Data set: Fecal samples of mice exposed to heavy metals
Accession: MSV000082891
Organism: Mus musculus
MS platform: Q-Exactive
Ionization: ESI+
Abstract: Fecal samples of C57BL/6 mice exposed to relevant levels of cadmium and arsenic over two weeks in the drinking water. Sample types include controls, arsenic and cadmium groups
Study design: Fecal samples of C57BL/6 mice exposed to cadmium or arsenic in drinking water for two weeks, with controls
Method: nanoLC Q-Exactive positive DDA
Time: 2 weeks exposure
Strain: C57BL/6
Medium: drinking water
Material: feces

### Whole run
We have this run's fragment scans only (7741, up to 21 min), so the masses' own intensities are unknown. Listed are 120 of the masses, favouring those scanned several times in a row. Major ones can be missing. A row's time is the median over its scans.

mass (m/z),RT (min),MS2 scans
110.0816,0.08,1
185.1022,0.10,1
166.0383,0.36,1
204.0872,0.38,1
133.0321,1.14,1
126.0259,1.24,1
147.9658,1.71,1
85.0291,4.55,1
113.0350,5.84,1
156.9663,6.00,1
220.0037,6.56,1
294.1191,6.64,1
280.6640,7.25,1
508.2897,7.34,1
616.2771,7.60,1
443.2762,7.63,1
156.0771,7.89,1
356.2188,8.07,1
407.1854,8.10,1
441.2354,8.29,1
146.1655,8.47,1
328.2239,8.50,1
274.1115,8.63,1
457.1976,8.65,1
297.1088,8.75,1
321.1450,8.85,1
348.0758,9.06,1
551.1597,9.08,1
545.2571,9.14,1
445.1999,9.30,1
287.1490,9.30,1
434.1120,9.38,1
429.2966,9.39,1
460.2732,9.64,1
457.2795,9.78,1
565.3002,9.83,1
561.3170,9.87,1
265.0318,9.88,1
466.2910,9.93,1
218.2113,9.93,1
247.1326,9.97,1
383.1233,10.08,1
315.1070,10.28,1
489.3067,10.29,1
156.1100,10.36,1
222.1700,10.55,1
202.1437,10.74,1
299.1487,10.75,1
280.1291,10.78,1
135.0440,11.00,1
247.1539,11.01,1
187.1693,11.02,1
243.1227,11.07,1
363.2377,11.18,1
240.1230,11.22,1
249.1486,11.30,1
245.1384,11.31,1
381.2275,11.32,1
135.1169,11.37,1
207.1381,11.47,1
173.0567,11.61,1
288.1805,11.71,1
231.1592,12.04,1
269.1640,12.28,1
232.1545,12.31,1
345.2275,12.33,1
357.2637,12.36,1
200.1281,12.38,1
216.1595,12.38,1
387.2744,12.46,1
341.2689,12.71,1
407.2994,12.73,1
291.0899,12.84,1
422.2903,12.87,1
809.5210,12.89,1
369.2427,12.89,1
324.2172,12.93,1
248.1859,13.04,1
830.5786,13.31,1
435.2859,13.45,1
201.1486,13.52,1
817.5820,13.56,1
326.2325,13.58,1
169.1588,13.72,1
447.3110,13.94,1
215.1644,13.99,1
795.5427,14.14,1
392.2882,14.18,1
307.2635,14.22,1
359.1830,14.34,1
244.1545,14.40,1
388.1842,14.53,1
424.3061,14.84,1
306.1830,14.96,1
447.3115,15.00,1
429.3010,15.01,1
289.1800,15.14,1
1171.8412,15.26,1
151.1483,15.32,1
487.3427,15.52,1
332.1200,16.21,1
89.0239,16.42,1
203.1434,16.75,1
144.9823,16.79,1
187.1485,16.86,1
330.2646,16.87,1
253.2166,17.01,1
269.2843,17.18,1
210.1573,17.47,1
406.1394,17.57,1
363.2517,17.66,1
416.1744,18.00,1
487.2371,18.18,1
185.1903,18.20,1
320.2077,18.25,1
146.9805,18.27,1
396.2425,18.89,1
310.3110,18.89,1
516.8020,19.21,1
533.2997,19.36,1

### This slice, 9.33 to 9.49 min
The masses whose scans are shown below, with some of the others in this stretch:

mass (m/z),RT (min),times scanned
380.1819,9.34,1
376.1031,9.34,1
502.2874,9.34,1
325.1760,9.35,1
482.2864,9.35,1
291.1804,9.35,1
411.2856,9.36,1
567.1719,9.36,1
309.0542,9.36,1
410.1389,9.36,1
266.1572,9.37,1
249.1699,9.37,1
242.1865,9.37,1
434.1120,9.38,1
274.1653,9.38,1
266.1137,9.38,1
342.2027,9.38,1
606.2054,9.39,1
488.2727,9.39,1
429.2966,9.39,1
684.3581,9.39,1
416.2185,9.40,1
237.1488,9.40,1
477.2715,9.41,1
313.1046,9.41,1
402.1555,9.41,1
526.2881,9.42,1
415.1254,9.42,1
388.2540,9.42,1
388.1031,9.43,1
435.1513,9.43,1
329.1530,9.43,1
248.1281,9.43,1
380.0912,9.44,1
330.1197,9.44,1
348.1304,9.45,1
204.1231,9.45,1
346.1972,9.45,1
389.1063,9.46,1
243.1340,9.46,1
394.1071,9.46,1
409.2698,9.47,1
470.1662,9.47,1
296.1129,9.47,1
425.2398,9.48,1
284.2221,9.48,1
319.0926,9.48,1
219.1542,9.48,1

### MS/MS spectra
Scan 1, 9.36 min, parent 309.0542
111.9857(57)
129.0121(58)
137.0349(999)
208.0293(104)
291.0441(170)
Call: Precursor loses H2O to 291.0441. Candidate ion formulas, none certain: C13H13N2O5S+ 0.87. Top candidate: [M+H]+ of C13H12N2O5S.

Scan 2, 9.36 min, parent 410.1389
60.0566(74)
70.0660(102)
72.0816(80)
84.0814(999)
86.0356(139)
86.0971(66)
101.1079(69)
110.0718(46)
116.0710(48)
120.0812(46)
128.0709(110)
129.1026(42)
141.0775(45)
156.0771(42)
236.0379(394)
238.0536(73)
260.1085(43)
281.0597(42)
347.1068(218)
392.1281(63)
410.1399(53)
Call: Likely formula C18H23N3O6S ([M+H]+, ion C18H24N3O6S+).

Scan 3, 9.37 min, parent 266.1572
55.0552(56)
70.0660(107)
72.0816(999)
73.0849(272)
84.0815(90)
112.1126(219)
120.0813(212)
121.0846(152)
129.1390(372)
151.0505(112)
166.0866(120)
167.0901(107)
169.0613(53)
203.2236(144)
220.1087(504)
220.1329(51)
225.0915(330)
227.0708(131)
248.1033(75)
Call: Low-mass fragments fit 129.1390 C7H17N2+, 120.0813 C8H10N+, 112.1126 C7H14N+, 72.0816 C4H10N+, 70.0660 C4H8N+.

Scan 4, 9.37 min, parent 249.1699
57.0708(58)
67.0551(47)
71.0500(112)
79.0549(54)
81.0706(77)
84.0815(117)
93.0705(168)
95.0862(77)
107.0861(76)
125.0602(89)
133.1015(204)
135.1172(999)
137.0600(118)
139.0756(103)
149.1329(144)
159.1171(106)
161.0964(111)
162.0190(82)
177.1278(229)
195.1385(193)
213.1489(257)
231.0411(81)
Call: Precursor loses 2 H2O to 213.1489, 3 H2O to 195.1385. Low-mass fragments fit 84.0815 C5H10N+, 71.0500 C4H7O+, 57.0708 C4H9+.

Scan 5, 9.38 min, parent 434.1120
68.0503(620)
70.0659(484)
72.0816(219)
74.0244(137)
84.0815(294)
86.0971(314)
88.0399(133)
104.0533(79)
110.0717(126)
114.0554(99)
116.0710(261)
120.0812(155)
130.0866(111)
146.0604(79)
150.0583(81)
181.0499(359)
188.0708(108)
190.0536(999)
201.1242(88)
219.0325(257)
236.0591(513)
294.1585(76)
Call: Low-mass fragments fit 116.0710 C5H10NO2+, 86.0971 C5H12N+, 84.0815 C5H10N+, 70.0659 C4H8N+, 68.0503 C4H6N+.

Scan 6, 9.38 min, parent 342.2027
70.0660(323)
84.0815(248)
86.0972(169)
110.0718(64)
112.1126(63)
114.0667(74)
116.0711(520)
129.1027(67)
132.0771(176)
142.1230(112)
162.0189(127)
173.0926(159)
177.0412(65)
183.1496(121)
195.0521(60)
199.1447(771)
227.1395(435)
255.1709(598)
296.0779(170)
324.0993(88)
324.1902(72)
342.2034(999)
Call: Likely formula C16H27N3O5 ([M+H]+, ion C16H28N3O5+). A better scan would help confirm this.

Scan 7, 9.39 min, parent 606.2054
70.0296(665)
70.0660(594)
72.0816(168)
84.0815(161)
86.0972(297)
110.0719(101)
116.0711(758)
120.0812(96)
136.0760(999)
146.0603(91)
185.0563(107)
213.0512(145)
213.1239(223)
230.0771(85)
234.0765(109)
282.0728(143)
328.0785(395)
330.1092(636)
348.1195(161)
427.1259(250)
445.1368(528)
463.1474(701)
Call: Low-mass fragments fit 116.0711 C5H10NO2+, 86.0972 C5H12N+, 72.0816 C4H10N+, 70.0660 C4H8N+, 70.0296 C3H4NO+.

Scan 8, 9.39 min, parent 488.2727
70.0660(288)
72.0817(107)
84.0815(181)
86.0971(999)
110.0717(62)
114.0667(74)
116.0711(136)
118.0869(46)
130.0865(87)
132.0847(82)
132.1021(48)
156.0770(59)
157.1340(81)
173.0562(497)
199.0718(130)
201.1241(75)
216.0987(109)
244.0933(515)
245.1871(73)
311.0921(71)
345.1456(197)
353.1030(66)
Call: Tentative composition C21H38N5O8+.

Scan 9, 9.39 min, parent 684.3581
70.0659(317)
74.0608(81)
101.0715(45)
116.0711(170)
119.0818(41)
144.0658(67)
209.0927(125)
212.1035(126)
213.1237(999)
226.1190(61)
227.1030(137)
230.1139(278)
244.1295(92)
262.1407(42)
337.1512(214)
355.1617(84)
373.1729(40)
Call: Likely formula C30H49N7O11 ([M+H]+, ion C30H50N7O11+).
Chance of each structure for C30H49N7O11 [M+H]+:
  CC(=O)NC(C(=O)NC(C(=O)NC(CCC(N)=O)C(=O)NC(C(=O)N1CCCC1C(=O)N1CCCC1C(=O)O)C(C)C)C(C)O)C(C)O (in silico) 20%
  none of these 80%

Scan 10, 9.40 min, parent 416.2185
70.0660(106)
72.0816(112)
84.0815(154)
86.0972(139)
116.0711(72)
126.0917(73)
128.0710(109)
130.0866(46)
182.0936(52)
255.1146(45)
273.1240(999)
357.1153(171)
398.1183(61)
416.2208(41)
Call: Low-mass fragments fit 116.0711 C5H10NO2+, 86.0972 C5H12N+, 84.0815 C5H10N+, 72.0816 C4H10N+, 70.0660 C4H8N+. Candidate ion formulas, none certain: C22H30N3O5+ 0.18.

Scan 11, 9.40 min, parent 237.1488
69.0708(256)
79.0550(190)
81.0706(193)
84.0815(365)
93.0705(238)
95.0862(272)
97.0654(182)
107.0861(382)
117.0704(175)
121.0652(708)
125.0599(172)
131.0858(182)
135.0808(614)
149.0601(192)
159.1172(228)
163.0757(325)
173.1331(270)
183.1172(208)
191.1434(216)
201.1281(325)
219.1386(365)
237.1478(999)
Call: Precursor loses H2O to 219.1386, 2 H2O to 201.1281, CH2O2 to 191.1434, CH2O2 + H2O to 173.1331. Low-mass fragments fit 173.1331 C13H17+, 107.0861 C8H11+, 95.0862 C7H11+, 84.0815 C5H10N+, 69.0708 C5H9+.

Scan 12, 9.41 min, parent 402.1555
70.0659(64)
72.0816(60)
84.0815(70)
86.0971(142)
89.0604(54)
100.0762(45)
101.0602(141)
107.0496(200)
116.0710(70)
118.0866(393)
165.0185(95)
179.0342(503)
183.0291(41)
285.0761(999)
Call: Likely formula C21H23NO7 ([M+H]+, ion C21H24NO7+).

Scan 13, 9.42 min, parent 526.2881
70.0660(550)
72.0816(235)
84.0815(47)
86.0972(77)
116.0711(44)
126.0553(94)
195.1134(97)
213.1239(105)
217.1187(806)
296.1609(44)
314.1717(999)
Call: Tentative composition C24H40N5O8+.

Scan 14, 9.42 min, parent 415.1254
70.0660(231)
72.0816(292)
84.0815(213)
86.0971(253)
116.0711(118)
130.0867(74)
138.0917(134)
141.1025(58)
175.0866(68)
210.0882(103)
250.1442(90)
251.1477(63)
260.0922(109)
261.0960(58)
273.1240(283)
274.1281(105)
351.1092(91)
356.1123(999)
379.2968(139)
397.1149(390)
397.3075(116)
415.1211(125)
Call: Precursor loses H2O to 397.1149. Low-mass fragments fit 116.0711 C5H10NO2+, 86.0971 C5H12N+, 84.0815 C5H10N+, 72.0816 C4H10N+, 70.0660 C4H8N+.

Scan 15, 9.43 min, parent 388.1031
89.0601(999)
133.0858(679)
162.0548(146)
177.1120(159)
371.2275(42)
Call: Tentative composition C19H18NO8+.

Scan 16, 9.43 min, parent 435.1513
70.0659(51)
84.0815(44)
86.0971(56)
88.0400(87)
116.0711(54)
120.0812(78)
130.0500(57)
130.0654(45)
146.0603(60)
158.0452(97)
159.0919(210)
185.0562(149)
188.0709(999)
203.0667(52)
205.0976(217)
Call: Likely formula C19H22N4O8 ([M+H]+, ion C19H23N4O8+).
Chance of each structure for C19H22N4O8 [M+H]+:
  NC(CC(=O)O)C(=O)NC(CC(=O)O)C(=O)NC(Cc1c[nH]c2ccccc12)C(=O)O 56%
  none of these 44%

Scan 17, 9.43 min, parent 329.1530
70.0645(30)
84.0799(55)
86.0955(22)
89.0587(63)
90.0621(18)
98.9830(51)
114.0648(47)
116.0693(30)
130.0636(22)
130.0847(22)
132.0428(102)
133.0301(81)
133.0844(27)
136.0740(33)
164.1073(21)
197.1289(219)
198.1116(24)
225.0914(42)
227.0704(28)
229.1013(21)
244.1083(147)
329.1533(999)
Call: Low-mass fragments fit 70.0645 C4H8N+.

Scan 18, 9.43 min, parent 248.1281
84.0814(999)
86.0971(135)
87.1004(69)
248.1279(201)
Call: Likely formula C14H17NO3 ([M+H]+, ion C14H18NO3+).

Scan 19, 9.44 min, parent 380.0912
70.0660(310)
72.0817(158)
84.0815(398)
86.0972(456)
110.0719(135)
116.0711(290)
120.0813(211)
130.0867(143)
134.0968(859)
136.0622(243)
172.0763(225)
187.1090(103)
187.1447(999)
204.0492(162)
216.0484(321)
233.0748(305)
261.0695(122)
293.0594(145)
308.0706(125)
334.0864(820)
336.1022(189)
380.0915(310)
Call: Precursor loses CO2 to 336.1022, CH2O2 to 334.0864. Low-mass fragments fit 134.0968 C9H12N+, 116.0711 C5H10NO2+, 86.0972 C5H12N+, 84.0815 C5H10N+, 70.0660 C4H8N+.

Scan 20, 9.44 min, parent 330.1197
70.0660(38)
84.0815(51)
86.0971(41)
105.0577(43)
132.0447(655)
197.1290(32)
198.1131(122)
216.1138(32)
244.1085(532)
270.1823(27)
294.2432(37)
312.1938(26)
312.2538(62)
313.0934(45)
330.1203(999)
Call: Low-mass fragments fit 86.0971 C5H12N+, 84.0815 C5H10N+, 70.0660 C4H8N+. Candidate ion formulas, none certain: C11H22N3NaO5P+ 0.09.

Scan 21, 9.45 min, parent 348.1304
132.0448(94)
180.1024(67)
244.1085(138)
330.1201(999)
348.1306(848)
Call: Precursor loses H2O to 330.1201.

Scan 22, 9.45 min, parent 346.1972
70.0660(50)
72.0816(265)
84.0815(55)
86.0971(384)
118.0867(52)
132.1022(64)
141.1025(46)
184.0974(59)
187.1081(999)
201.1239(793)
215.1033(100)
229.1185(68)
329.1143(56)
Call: Likely formula C15H27N3O6 ([M+H]+, ion C15H28N3O6+).
Chance of each structure for C15H27N3O6 [M+H]+:
  Val-Asp-Ile, CCC(C)C(NC(=O)C(CC(=O)O)NC(=O)C(N)C(C)C)C(=O)O 9%
  Val-Asp-Leu, CC(C)CC(NC(=O)C(CC(=O)O)NC(=O)C(N)C(C)C)C(=O)O 7%
  none of these 84%

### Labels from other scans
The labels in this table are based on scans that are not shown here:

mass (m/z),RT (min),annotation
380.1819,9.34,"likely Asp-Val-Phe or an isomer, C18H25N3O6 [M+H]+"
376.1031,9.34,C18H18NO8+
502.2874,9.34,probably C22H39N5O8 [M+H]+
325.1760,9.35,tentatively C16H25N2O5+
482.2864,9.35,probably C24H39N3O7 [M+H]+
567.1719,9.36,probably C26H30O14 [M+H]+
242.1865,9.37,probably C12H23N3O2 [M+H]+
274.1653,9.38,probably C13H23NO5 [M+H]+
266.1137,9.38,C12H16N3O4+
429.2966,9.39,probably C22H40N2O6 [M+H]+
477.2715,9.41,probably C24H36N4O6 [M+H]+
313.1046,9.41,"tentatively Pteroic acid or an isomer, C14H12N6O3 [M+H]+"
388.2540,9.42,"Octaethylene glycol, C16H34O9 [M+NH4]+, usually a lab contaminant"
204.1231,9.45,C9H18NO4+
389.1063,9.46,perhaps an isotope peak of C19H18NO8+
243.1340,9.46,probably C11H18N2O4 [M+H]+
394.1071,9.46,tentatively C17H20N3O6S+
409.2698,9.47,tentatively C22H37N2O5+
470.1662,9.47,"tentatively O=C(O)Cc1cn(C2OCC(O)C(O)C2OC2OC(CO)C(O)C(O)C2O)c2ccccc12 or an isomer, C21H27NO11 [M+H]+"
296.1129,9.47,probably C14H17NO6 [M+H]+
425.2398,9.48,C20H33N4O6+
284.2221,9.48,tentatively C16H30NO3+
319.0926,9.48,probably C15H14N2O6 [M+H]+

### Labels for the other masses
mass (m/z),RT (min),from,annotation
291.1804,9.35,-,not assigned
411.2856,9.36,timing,probably [M+H-H2O]+ of the molecule that gives 429.2966 (C22H40N2O6)
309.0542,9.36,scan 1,not assigned
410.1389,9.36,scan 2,probably C18H23N3O6S [M+H]+
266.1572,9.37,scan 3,not assigned
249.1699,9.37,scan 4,not assigned
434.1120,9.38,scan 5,not assigned
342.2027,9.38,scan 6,probably C16H27N3O5 [M+H]+
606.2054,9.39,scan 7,not assigned
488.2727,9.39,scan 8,tentatively C21H38N5O8+
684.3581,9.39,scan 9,probably C30H49N7O11 [M+H]+
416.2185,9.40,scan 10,not assigned
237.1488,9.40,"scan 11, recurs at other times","not assigned (perhaps background, or a peak's tail)"
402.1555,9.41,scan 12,probably C21H23NO7 [M+H]+
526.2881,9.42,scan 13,tentatively C24H40N5O8+
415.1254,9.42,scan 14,not assigned
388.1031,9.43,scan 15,tentatively C19H18NO8+
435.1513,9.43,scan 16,probably C19H22N4O8 [M+H]+
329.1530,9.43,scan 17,not assigned
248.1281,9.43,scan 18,probably C14H17NO3 [M+H]+
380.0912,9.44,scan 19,not assigned
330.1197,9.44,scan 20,not assigned
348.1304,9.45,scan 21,not assigned
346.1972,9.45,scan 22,probably C15H27N3O6 [M+H]+
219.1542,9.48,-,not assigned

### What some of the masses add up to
- At 9.39 min, 2 masses probably come from one molecule, C22H40N2O6: 429.2966 [M+H]+ and 411.2856 [M+H-H2O]+.